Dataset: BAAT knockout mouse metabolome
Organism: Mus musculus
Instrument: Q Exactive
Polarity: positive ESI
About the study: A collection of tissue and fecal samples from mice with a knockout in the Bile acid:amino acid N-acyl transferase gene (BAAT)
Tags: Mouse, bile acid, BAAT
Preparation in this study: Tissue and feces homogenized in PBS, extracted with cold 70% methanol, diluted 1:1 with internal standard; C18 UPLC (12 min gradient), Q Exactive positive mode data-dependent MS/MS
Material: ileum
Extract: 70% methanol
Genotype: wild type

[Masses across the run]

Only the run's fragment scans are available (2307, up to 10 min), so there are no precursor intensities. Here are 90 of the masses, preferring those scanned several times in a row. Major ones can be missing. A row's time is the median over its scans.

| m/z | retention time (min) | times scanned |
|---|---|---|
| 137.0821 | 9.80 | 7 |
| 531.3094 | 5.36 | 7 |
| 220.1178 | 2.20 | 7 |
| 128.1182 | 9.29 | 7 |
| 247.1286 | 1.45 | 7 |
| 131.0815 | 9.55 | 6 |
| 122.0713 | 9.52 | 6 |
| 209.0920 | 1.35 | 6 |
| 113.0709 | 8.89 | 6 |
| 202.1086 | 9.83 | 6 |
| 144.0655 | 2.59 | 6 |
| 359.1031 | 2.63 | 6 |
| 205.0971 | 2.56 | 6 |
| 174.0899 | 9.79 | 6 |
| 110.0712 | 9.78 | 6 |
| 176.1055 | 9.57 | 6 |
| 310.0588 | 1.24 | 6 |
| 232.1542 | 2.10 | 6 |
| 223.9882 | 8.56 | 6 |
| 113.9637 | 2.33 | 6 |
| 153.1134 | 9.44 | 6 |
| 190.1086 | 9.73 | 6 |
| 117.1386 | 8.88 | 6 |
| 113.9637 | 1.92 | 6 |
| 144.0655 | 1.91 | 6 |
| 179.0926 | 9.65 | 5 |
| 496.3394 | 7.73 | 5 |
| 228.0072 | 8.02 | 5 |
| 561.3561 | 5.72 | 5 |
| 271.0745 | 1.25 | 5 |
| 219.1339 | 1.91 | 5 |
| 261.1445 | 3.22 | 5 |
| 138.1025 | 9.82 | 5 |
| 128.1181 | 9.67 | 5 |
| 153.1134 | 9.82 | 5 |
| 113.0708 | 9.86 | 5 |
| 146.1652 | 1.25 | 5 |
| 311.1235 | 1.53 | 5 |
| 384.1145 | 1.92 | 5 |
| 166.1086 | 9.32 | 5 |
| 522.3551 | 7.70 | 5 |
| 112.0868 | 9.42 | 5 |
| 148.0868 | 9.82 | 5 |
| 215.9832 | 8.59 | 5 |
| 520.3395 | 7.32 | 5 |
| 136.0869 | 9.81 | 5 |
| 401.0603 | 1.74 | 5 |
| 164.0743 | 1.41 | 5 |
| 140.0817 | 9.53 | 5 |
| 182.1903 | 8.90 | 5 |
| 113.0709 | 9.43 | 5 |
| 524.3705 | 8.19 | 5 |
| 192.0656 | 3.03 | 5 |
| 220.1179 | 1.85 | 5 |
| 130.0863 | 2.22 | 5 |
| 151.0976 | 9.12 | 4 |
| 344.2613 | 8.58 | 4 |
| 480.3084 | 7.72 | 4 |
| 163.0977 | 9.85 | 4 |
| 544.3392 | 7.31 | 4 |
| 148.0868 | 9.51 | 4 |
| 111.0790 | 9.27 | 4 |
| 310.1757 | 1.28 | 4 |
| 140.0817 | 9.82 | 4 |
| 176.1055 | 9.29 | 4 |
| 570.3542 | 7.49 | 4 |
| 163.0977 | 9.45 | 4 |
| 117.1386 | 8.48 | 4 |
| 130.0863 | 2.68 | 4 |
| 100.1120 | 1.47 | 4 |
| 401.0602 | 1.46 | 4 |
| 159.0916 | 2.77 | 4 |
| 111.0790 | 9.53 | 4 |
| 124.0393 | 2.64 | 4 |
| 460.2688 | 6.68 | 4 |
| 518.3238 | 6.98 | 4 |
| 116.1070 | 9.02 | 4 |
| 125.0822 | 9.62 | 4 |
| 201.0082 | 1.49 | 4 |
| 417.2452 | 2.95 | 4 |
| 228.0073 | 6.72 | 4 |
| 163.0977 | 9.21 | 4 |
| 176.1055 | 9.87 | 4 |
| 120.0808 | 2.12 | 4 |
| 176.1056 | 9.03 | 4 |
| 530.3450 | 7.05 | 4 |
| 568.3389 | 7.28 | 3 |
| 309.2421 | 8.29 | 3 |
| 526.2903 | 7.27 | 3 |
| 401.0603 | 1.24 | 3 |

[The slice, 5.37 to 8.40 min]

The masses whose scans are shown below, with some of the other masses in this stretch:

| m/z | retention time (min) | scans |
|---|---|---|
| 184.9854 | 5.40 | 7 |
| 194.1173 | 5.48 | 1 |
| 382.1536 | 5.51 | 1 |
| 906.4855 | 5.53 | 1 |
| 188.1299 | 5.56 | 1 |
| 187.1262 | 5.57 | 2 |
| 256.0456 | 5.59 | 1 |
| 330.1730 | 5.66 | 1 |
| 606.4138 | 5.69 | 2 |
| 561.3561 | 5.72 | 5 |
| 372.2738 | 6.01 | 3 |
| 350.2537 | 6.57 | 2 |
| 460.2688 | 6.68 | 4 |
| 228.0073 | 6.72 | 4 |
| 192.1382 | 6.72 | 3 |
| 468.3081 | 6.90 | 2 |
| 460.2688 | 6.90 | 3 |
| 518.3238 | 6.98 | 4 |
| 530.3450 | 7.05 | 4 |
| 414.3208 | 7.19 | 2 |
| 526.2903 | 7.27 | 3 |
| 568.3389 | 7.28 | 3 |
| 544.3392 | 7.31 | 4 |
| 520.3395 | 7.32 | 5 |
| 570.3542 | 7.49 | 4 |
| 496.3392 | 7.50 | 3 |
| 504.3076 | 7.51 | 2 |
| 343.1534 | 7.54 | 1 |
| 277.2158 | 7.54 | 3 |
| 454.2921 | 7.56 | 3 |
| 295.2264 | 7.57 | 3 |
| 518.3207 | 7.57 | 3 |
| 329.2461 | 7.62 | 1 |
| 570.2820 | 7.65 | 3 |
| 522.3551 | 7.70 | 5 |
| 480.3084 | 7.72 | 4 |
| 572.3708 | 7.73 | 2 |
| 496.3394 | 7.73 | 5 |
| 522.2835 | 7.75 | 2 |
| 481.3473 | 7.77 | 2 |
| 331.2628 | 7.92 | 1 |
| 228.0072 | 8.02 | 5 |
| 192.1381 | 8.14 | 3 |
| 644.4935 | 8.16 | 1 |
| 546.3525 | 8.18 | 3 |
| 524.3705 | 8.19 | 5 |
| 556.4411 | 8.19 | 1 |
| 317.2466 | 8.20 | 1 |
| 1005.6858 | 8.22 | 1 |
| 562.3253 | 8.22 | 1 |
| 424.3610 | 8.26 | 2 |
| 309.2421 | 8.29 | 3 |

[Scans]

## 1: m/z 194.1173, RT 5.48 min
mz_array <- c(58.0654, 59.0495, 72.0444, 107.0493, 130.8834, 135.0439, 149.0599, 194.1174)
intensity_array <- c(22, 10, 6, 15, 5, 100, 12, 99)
Tentatively (4-carboxyphenyl)methyl-trimethylazanium, C[N+](C)(C)Cc1ccc(C(=O)O)cc1 (C11H16NO2, [M]+).
Assigned peaks:
194.1174 precursor
149.0599 C9H9O2+
135.0439 C8H7O2+
107.0493 C7H7O+
72.0444 C3H6NO+
59.0495 C3H7O+
58.0654 C3H8N+
Chance of each structure for C11H16NO2 [M]+:
(4-carboxyphenyl)methyl-trimethylazanium, C[N+](C)(C)Cc1ccc(C(=O)O)cc1 (0.56)
(3-carboxyphenyl)methyl-trimethylazanium, C[N+](C)(C)Cc1cccc(C(=O)O)c1 (0.06)
other (0.38)

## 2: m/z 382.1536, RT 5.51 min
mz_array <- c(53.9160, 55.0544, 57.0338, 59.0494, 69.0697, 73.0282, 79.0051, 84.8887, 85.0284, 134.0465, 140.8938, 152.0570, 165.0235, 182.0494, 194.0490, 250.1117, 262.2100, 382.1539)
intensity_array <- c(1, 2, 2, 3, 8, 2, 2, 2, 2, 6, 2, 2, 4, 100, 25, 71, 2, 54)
Likely CSc1nc(NCC=C(C)C)c2ncn(C3OC(CO)C(O)C3O)c2n1 (C16H23N5O4S, [M+H]+). Class: Purine nucleosides.
Assigned peaks:
382.1539 precursor
250.1117 C11H16N5S+ (*n1cnc2c(NCC=C(C)C)nc(SC)nc21)
194.0490 C7H8N5S+
182.0494 C6H8N5S+
134.0465 C5H4N5+
69.0697 C5H9+ (*CC=C(C)C)
Chance of each structure for C16H23N5O4S [M+H]+:
CSc1nc(NCC=C(C)C)c2ncn(C3OC(CO)C(O)C3O)c2n1 (0.78)
other (0.22)

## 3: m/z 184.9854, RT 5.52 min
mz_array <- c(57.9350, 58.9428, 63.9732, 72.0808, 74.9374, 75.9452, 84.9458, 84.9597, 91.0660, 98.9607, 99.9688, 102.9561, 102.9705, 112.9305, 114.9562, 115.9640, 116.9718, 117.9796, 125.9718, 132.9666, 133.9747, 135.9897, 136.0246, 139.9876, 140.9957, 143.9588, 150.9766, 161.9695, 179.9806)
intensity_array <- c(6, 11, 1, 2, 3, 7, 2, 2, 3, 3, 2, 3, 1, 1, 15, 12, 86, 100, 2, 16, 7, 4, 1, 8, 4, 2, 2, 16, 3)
Reads as inorganic or metal-containing ion.

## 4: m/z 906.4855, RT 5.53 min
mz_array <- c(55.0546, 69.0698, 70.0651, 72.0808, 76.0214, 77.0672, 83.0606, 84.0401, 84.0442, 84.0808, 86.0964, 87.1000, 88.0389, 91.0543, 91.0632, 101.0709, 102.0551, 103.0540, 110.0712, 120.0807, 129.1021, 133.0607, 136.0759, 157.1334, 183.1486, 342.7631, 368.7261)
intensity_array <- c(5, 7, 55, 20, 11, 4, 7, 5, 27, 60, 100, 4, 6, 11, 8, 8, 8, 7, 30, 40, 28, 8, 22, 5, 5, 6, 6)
Best ion formula, uncertain: C48H68N5O12+. Another ion of the same compound would help confirm this.
Assigned peaks:
183.1486 C10H19N2O+
157.1334 C8H17N2O+
136.0759 C8H10NO+
133.0607 C4H9N2O3+
129.1021 C6H13N2O+
120.0807 C8H10N+
110.0712 C5H8N3+
103.0540 C8H7+
102.0551 C4H8NO2+
101.0709 C4H9N2O+
91.0543 C7H7+
88.0389 C3H6NO2+
86.0964 C5H12N+
84.0808 C5H10N+
84.0442 C4H6NO+
83.0606 C4H7N2+
72.0808 C4H10N+
70.0651 C4H8N+
69.0698 C5H9+
55.0546 C4H7+

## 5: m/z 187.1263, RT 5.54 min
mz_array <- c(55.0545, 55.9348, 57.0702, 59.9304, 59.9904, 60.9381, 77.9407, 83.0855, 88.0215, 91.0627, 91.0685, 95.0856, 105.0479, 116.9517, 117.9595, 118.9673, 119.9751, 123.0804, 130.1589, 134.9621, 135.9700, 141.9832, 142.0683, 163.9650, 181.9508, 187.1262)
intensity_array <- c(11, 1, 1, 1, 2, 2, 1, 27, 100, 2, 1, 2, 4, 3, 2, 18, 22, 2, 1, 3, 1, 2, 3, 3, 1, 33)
Likely 3-cyclohexyl-1,1-dimethylthiourea, CN(C)C(=S)NC1CCCCC1 (C9H18N2S, [M+H]+). Class: Thioureas.
Assigned peaks:
187.1262 precursor
88.0215 C3H6NS+
83.0855 C6H11+ (*C1CCCCC1)
55.0545 C4H7+
Chance of each structure for C9H18N2S [M+H]+:
3-cyclohexyl-1,1-dimethylthiourea, CN(C)C(=S)NC1CCCCC1 (0.74)
other (0.26)

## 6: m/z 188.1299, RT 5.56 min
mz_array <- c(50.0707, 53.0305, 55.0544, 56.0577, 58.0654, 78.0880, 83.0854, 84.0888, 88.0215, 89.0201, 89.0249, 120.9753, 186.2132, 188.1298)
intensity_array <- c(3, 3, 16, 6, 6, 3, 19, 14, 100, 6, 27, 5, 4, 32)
Tentatively 3-cyclohexyl-1,1-dimethylthiourea, CN(C)C(=S)NC1CCCCC1 (C9H18N2S, [M+H]+). What was isolated is the M+1 isotope of that ion.

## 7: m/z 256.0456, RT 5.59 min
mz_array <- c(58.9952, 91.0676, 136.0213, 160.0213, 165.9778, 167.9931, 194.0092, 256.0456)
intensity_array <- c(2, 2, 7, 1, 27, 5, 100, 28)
Likely 2-[2-(1,3-benzothiazol-2-ylsulfanyl)ethoxy]ethanol, OCCOCCSc1nc2ccccc2s1 (C11H13NO2S2, [M+H]+). Class: Benzothiazoles.
Assigned peaks:
256.0456 precursor
194.0092 C9H8NS2+ (*CCSc1nc2ccccc2s1)
167.9931 C7H6NS2+ (*Sc1nc2ccccc2s1)
165.9778 C7H4NS2+ (*Sc1nc2ccccc2s1)
136.0213 C7H6NS+ (*c1nc2ccccc2s1)
Chance of each structure for C11H13NO2S2 [M+H]+:
2-[2-(1,3-benzothiazol-2-ylsulfanyl)ethoxy]ethanol, OCCOCCSc1nc2ccccc2s1 (0.79)
other (0.21)

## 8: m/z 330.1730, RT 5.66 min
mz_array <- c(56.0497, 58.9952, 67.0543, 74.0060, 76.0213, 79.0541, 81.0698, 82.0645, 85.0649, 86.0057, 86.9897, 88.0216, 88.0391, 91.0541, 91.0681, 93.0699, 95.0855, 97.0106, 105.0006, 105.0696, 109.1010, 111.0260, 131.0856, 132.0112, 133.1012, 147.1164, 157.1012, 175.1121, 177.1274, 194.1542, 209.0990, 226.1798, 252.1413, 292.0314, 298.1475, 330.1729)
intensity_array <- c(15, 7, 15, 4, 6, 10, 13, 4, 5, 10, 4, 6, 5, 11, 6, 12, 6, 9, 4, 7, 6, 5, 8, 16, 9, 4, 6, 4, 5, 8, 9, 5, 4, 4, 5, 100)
Ion C16H28NO4S+, likely [M+H]+ of C16H27NO4S; structure open.
Assigned peaks:
330.1729 precursor
298.1475 C15H24NO3S+
252.1413 C14H22NOS+
226.1798 C13H24NO2+
209.0990 C12H17OS+
194.1542 C12H20NO+
177.1274 C12H17O+
175.1121 C12H15O+
157.1012 C12H13+
147.1164 C11H15+
133.1012 C10H13+
132.0112 C4H6NO2S+
131.0856 C10H11+
111.0260 C6H7S+
109.1010 C8H13+
105.0696 C8H9+
105.0006 C3H5O2S+
97.0106 C5H5S+
95.0855 C7H11+
93.0699 C7H9+
91.0541 C7H7+
88.0391 C3H6NO2+
88.0216 C3H6NS+
86.9897 C3H3OS+
86.0057 C3H4NS+
85.0649 C5H9O+
82.0645 C5H8N+
81.0698 C6H9+
79.0541 C6H7+
76.0213 C2H6NS+
74.0060 C2H4NS+
67.0543 C5H7+
58.9952 C2H3S+
56.0497 C3H6N+

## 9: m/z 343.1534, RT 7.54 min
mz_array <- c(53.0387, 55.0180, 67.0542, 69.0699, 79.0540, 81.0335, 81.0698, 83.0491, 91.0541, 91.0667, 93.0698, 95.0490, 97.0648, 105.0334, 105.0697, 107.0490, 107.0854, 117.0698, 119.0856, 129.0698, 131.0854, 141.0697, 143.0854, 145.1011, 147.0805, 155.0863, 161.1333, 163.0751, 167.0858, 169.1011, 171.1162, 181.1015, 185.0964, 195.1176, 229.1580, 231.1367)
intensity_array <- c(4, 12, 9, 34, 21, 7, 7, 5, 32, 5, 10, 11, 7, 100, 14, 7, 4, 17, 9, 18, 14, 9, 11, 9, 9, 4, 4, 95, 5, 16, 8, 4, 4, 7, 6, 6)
Composition C20H23O5+; not identified further.
Assigned peaks:
229.1580 C16H21O+
195.1176 C15H15+
185.0964 C13H13O+
181.1015 C14H13+
171.1162 C13H15+
169.1011 C13H13+
167.0858 C13H11+
163.0751 C10H11O2+
161.1333 C12H17+
155.0863 C12H11+
147.0805 C10H11O+
145.1011 C11H13+
143.0854 C11H11+
141.0697 C11H9+
131.0854 C10H11+
129.0698 C10H9+
119.0856 C9H11+
117.0698 C9H9+
107.0854 C8H11+
107.0490 C7H7O+
105.0697 C8H9+
105.0334 C7H5O+
97.0648 C6H9O+
95.0490 C6H7O+
93.0698 C7H9+
91.0541 C7H7+
83.0491 C5H7O+
81.0698 C6H9+
81.0335 C5H5O+
79.0540 C6H7+
69.0699 C5H9+
67.0542 C5H7+
55.0180 C3H3O+
53.0387 C4H5+

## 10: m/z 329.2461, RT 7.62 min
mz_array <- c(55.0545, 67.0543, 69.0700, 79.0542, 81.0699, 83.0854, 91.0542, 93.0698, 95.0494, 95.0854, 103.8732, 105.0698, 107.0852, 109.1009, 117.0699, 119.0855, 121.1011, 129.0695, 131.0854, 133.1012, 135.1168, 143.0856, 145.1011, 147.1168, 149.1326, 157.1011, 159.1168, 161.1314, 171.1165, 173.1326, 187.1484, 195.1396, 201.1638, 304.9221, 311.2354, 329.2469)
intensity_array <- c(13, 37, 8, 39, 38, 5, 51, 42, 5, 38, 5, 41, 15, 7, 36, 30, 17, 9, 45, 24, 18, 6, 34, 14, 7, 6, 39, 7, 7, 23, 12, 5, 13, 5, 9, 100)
Probably FA 22:5;O, C22H34O3, as [M+H-H2O]+.
Assigned peaks:
329.2469 precursor
201.1638 C15H21+
187.1484 C14H19+
173.1326 C13H17+
171.1165 C13H15+
161.1314 C12H17+
159.1168 C12H15+
157.1011 C12H13+
149.1326 C11H17+
147.1168 C11H15+
145.1011 C11H13+
143.0856 C11H11+
135.1168 C10H15+
133.1012 C10H13+
131.0854 C10H11+
129.0695 C10H9+
121.1011 C9H13+
119.0855 C9H11+
117.0699 C9H9+
109.1009 C8H13+
107.0852 C8H11+
105.0698 C8H9+
95.0854 C7H11+
95.0494 C6H7O+
93.0698 C7H9+
91.0542 C7H7+
83.0854 C6H11+
81.0699 C6H9+
79.0542 C6H7+
69.0700 C5H9+
67.0543 C5H7+
55.0545 C4H7+

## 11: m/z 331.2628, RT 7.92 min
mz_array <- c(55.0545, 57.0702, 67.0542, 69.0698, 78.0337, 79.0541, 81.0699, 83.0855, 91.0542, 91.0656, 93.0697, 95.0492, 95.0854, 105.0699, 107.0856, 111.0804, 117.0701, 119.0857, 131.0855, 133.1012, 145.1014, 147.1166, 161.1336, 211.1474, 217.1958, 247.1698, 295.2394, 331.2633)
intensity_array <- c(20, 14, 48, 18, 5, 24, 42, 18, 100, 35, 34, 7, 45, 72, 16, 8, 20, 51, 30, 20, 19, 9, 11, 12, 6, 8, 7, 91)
Composition C22H35O2+; not identified further.
Assigned peaks:
331.2633 precursor
247.1698 C16H23O2+
217.1958 C16H25+
147.1166 C11H15+
145.1014 C11H13+
133.1012 C10H13+
131.0855 C10H11+
119.0857 C9H11+
117.0701 C9H9+
111.0804 C7H11O+
107.0856 C8H11+
105.0699 C8H9+
95.0854 C7H11+
95.0492 C6H7O+
93.0697 C7H9+
91.0542 C7H7+
83.0855 C6H11+
81.0699 C6H9+
79.0541 C6H7+
69.0698 C5H9+
67.0542 C5H7+
57.0702 C4H9+
55.0545 C4H7+

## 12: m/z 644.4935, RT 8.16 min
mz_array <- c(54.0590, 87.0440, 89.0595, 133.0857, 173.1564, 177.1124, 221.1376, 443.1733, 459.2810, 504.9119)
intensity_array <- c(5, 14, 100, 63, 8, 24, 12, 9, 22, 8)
Ion C32H70NO11+, likely [M+NH4]+ of C32H66O11; structure open.
Assigned peaks:
459.2810 C20H43O11+
221.1376 C10H21O5+
177.1124 C8H17O4+
133.0857 C6H13O3+
89.0595 C4H9O2+
87.0440 C4H7O2+
Chance of each structure for C32H66O11 [M+NH4]+:
CCCCCCCCCCCCOCCOCCOCCOCCOCCOCCOCCOCCOCCOCCO (0.37)
CC(C)CC(C)CC(CC(C)C)OCCOCCOCCOCCOCCOCCOCCOCCOCCOCCO (0.06)
CCCCCCCCCCC(C)OCCOCCOCCOCCOCCOCCOCCOCCOCCOCCO (in silico) (0.04)
other (0.53)

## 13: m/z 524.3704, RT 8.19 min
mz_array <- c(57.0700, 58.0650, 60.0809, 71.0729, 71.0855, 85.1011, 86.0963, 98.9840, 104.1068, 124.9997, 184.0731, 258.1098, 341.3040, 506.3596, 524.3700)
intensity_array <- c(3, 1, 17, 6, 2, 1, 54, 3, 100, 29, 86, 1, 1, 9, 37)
[M+H]+ of LPC 18:0, C26H54NO7P (rule-based lipid annotation). Branching and the place of the chain on the backbone are not determined.
Assigned peaks:
524.3700 precursor
506.3596 C26H53NO6P+
184.0731 C5H15NO4P+
124.9997 C2H6O4P+
104.1068 C5H14NO+
86.0963 C5H12N+
60.0809 C3H10N+

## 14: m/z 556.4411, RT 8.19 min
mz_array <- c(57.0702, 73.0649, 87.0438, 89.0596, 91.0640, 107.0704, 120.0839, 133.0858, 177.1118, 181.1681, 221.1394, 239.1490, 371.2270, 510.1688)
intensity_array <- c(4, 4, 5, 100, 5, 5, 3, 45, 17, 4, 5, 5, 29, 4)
[M+NH4]+ of C28H58O9; probably Octaethylene glycol monododecyl ether, CCCCCCCCCCCCOCCOCCOCCOCCOCCOCCOCCOCCO or a near isomer. Class: Organooxygen compounds.
Assigned peaks:
371.2270 C16H35O9+
239.1490 C10H23O6+
177.1118 C8H17O4+
133.0858 C6H13O3+
107.0704 C4H11O3+
89.0596 C4H9O2+
87.0438 C4H7O2+
73.0649 C4H9O+

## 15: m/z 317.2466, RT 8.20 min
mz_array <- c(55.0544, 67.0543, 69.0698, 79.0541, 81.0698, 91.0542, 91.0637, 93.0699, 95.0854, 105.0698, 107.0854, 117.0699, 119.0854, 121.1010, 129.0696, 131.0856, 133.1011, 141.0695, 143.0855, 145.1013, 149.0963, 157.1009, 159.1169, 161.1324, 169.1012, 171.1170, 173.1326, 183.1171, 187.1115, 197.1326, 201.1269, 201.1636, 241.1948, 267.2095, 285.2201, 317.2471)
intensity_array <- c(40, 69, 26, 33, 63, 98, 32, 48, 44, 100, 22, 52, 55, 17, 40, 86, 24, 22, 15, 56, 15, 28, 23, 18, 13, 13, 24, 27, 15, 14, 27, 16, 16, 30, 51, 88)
Composition C21H33O2+; not identified further.
Assigned peaks:
317.2471 precursor
285.2201 C20H29O+
241.1948 C18H25+
201.1636 C15H21+
201.1269 C14H17O+
187.1115 C13H15O+
173.1326 C13H17+
171.1170 C13H15+
169.1012 C13H13+
161.1324 C12H17+
159.1169 C12H15+
157.1009 C12H13+
149.0963 C10H13O+
145.1013 C11H13+
143.0855 C11H11+
141.0695 C11H9+
133.1011 C10H13+
131.0856 C10H11+
129.0696 C10H9+
121.1010 C9H13+
119.0854 C9H11+
117.0699 C9H9+
107.0854 C8H11+
105.0698 C8H9+
95.0854 C7H11+
93.0699 C7H9+
91.0542 C7H7+
81.0698 C6H9+
79.0541 C6H7+
69.0698 C5H9+
67.0543 C5H7+
55.0544 C4H7+

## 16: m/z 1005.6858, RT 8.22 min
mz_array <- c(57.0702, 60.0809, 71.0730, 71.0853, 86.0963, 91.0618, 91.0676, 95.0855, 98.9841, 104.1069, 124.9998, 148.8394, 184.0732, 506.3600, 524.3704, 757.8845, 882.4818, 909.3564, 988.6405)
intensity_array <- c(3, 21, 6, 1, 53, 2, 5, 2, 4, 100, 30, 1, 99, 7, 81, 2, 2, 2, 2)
Low-mass fragments fit 104.1069 C5H14NO+, 86.0963 C5H12N+, 60.0809 C3H10N+. No formula scored well. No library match.

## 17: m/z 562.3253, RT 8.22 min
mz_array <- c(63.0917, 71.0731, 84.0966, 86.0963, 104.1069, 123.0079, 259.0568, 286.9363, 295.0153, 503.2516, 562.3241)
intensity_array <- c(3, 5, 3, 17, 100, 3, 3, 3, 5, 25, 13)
Appears at about the same time as scan 13, and the two masses fit one molecule, C26H54NO7P, as [M+H]+ there and [M+K]+ here. Tentatively the lipid LPC 18:0 (C26H54NO7P, [M+K]+).
Assigned peaks:
562.3241 precursor
503.2516 C23H45KO7P+
104.1069 C5H14NO+
86.0963 C5H12N+

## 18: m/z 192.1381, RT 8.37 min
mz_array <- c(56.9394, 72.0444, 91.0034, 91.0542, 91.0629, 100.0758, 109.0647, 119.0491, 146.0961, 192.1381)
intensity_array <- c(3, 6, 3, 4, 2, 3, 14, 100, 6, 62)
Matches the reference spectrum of DEET. Formula C12H17NO, ion [M+H]+, structure CCN(CC)C(=O)c1cccc(C)c1. Stereochemistry is not determined.
Assigned peaks:
192.1381 precursor
119.0491 C8H7O+ (*C(=O)c1cccc(C)c1)
109.0647 C7H9O+
100.0758 C5H10NO+ (*C(=O)N(CC)CC)
91.0542 C7H7+ (*c1cccc(C)c1)
72.0444 C3H6NO+

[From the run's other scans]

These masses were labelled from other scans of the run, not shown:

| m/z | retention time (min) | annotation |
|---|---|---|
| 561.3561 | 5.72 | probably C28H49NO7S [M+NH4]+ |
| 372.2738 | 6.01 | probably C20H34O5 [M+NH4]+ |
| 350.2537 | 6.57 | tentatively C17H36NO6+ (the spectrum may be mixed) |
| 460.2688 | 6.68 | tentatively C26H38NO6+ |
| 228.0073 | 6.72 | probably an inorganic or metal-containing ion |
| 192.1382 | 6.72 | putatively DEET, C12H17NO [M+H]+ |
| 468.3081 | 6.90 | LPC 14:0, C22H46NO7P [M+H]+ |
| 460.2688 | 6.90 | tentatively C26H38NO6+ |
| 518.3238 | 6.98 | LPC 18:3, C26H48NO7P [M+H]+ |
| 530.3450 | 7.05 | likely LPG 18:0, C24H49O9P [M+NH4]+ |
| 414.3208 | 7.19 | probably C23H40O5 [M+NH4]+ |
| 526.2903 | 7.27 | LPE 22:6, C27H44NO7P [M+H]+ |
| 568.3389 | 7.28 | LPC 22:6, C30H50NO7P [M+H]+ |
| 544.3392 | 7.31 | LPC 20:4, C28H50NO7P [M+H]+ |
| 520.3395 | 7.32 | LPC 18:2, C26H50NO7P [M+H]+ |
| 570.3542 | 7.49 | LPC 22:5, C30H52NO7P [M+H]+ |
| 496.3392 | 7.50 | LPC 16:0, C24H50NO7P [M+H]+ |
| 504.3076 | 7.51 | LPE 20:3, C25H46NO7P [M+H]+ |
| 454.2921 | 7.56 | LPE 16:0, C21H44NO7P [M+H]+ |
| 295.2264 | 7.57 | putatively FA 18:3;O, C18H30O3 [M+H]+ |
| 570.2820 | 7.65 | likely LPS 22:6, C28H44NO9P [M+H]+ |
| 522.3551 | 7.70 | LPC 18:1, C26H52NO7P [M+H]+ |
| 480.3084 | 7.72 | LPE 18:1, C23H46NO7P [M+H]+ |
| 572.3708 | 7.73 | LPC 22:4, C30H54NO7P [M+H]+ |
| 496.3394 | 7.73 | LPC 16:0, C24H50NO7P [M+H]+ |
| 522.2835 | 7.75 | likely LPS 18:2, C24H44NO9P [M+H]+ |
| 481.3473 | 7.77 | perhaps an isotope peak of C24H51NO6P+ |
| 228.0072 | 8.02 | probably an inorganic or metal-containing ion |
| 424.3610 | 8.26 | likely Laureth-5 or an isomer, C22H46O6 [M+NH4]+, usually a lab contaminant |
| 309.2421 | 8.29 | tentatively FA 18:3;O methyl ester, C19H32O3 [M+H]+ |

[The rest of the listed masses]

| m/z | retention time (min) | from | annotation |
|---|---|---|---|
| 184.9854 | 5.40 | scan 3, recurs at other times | probably an inorganic or metal-containing ion (perhaps background, or a peak's tail) |
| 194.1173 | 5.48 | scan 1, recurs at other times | tentatively (4-carboxyphenyl)methyl-trimethylazanium, C11H16NO2 [M]+, usually a lab contaminant (perhaps background, or a peak's tail) |
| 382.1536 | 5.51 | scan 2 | likely CSc1nc(NCC=C(C)C)c2ncn(C3OC(CO)C(O)C3O)c2n1, C16H23N5O4S [M+H]+ |
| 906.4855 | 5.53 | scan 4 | tentatively C48H68N5O12+ |
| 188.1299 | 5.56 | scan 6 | perhaps an isotope peak of C9H19N2S+ |
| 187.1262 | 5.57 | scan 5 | likely 3-cyclohexyl-1,1-dimethylthiourea, C9H18N2S [M+H]+ |
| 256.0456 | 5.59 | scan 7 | likely 2-[2-(1,3-benzothiazol-2-ylsulfanyl)ethoxy]ethanol, C11H13NO2S2 [M+H]+, usually a lab contaminant |
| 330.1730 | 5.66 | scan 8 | probably C16H27NO4S [M+H]+ |
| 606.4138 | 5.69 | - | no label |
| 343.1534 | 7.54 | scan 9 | C20H23O5+ |
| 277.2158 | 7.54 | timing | probably [M+H-H2O]+ of the molecule that gives 295.2264 (putatively FA 18:3;O) |
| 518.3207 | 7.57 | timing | probably [M+Na]+ of the molecule that gives 496.3392 (LPC 16:0) |
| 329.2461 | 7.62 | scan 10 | likely FA 22:5;O, C22H34O3 [M+H-H2O]+ |
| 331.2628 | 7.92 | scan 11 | C22H35O2+ |
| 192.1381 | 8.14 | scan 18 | putatively DEET, C12H17NO [M+H]+ |
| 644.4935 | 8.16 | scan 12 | probably C32H66O11 [M+NH4]+ |
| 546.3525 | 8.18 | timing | probably [M+Na]+ of the molecule that gives 524.3705 (LPC 18:0) |
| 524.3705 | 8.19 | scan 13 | LPC 18:0, C26H54NO7P [M+H]+ |
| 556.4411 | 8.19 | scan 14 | likely Octaethylene glycol monododecyl ether or an isomer, C28H58O9 [M+NH4]+, usually a lab contaminant |
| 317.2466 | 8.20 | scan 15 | C21H33O2+ |
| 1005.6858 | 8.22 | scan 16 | no label |
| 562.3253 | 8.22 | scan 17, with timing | probably [M+K]+ of the molecule that gives 524.3705 (LPC 18:0) |

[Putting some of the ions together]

- At 7.50 min, 2 masses probably come from one molecule, LPC 16:0 (C24H50NO7P): 496.3392 [M+H]+ and 518.3207 [M+Na]+.
- At 7.57 min, 2 masses probably come from one molecule, putatively FA 18:3;O (C18H30O3): 295.2264 [M+H]+ and 277.2158 [M+H-H2O]+.
- At 8.19 min, 3 masses probably come from one molecule, LPC 18:0 (C26H54NO7P): 524.3705 [M+H]+, 546.3525 [M+Na]+ and 562.3253 [M+K]+.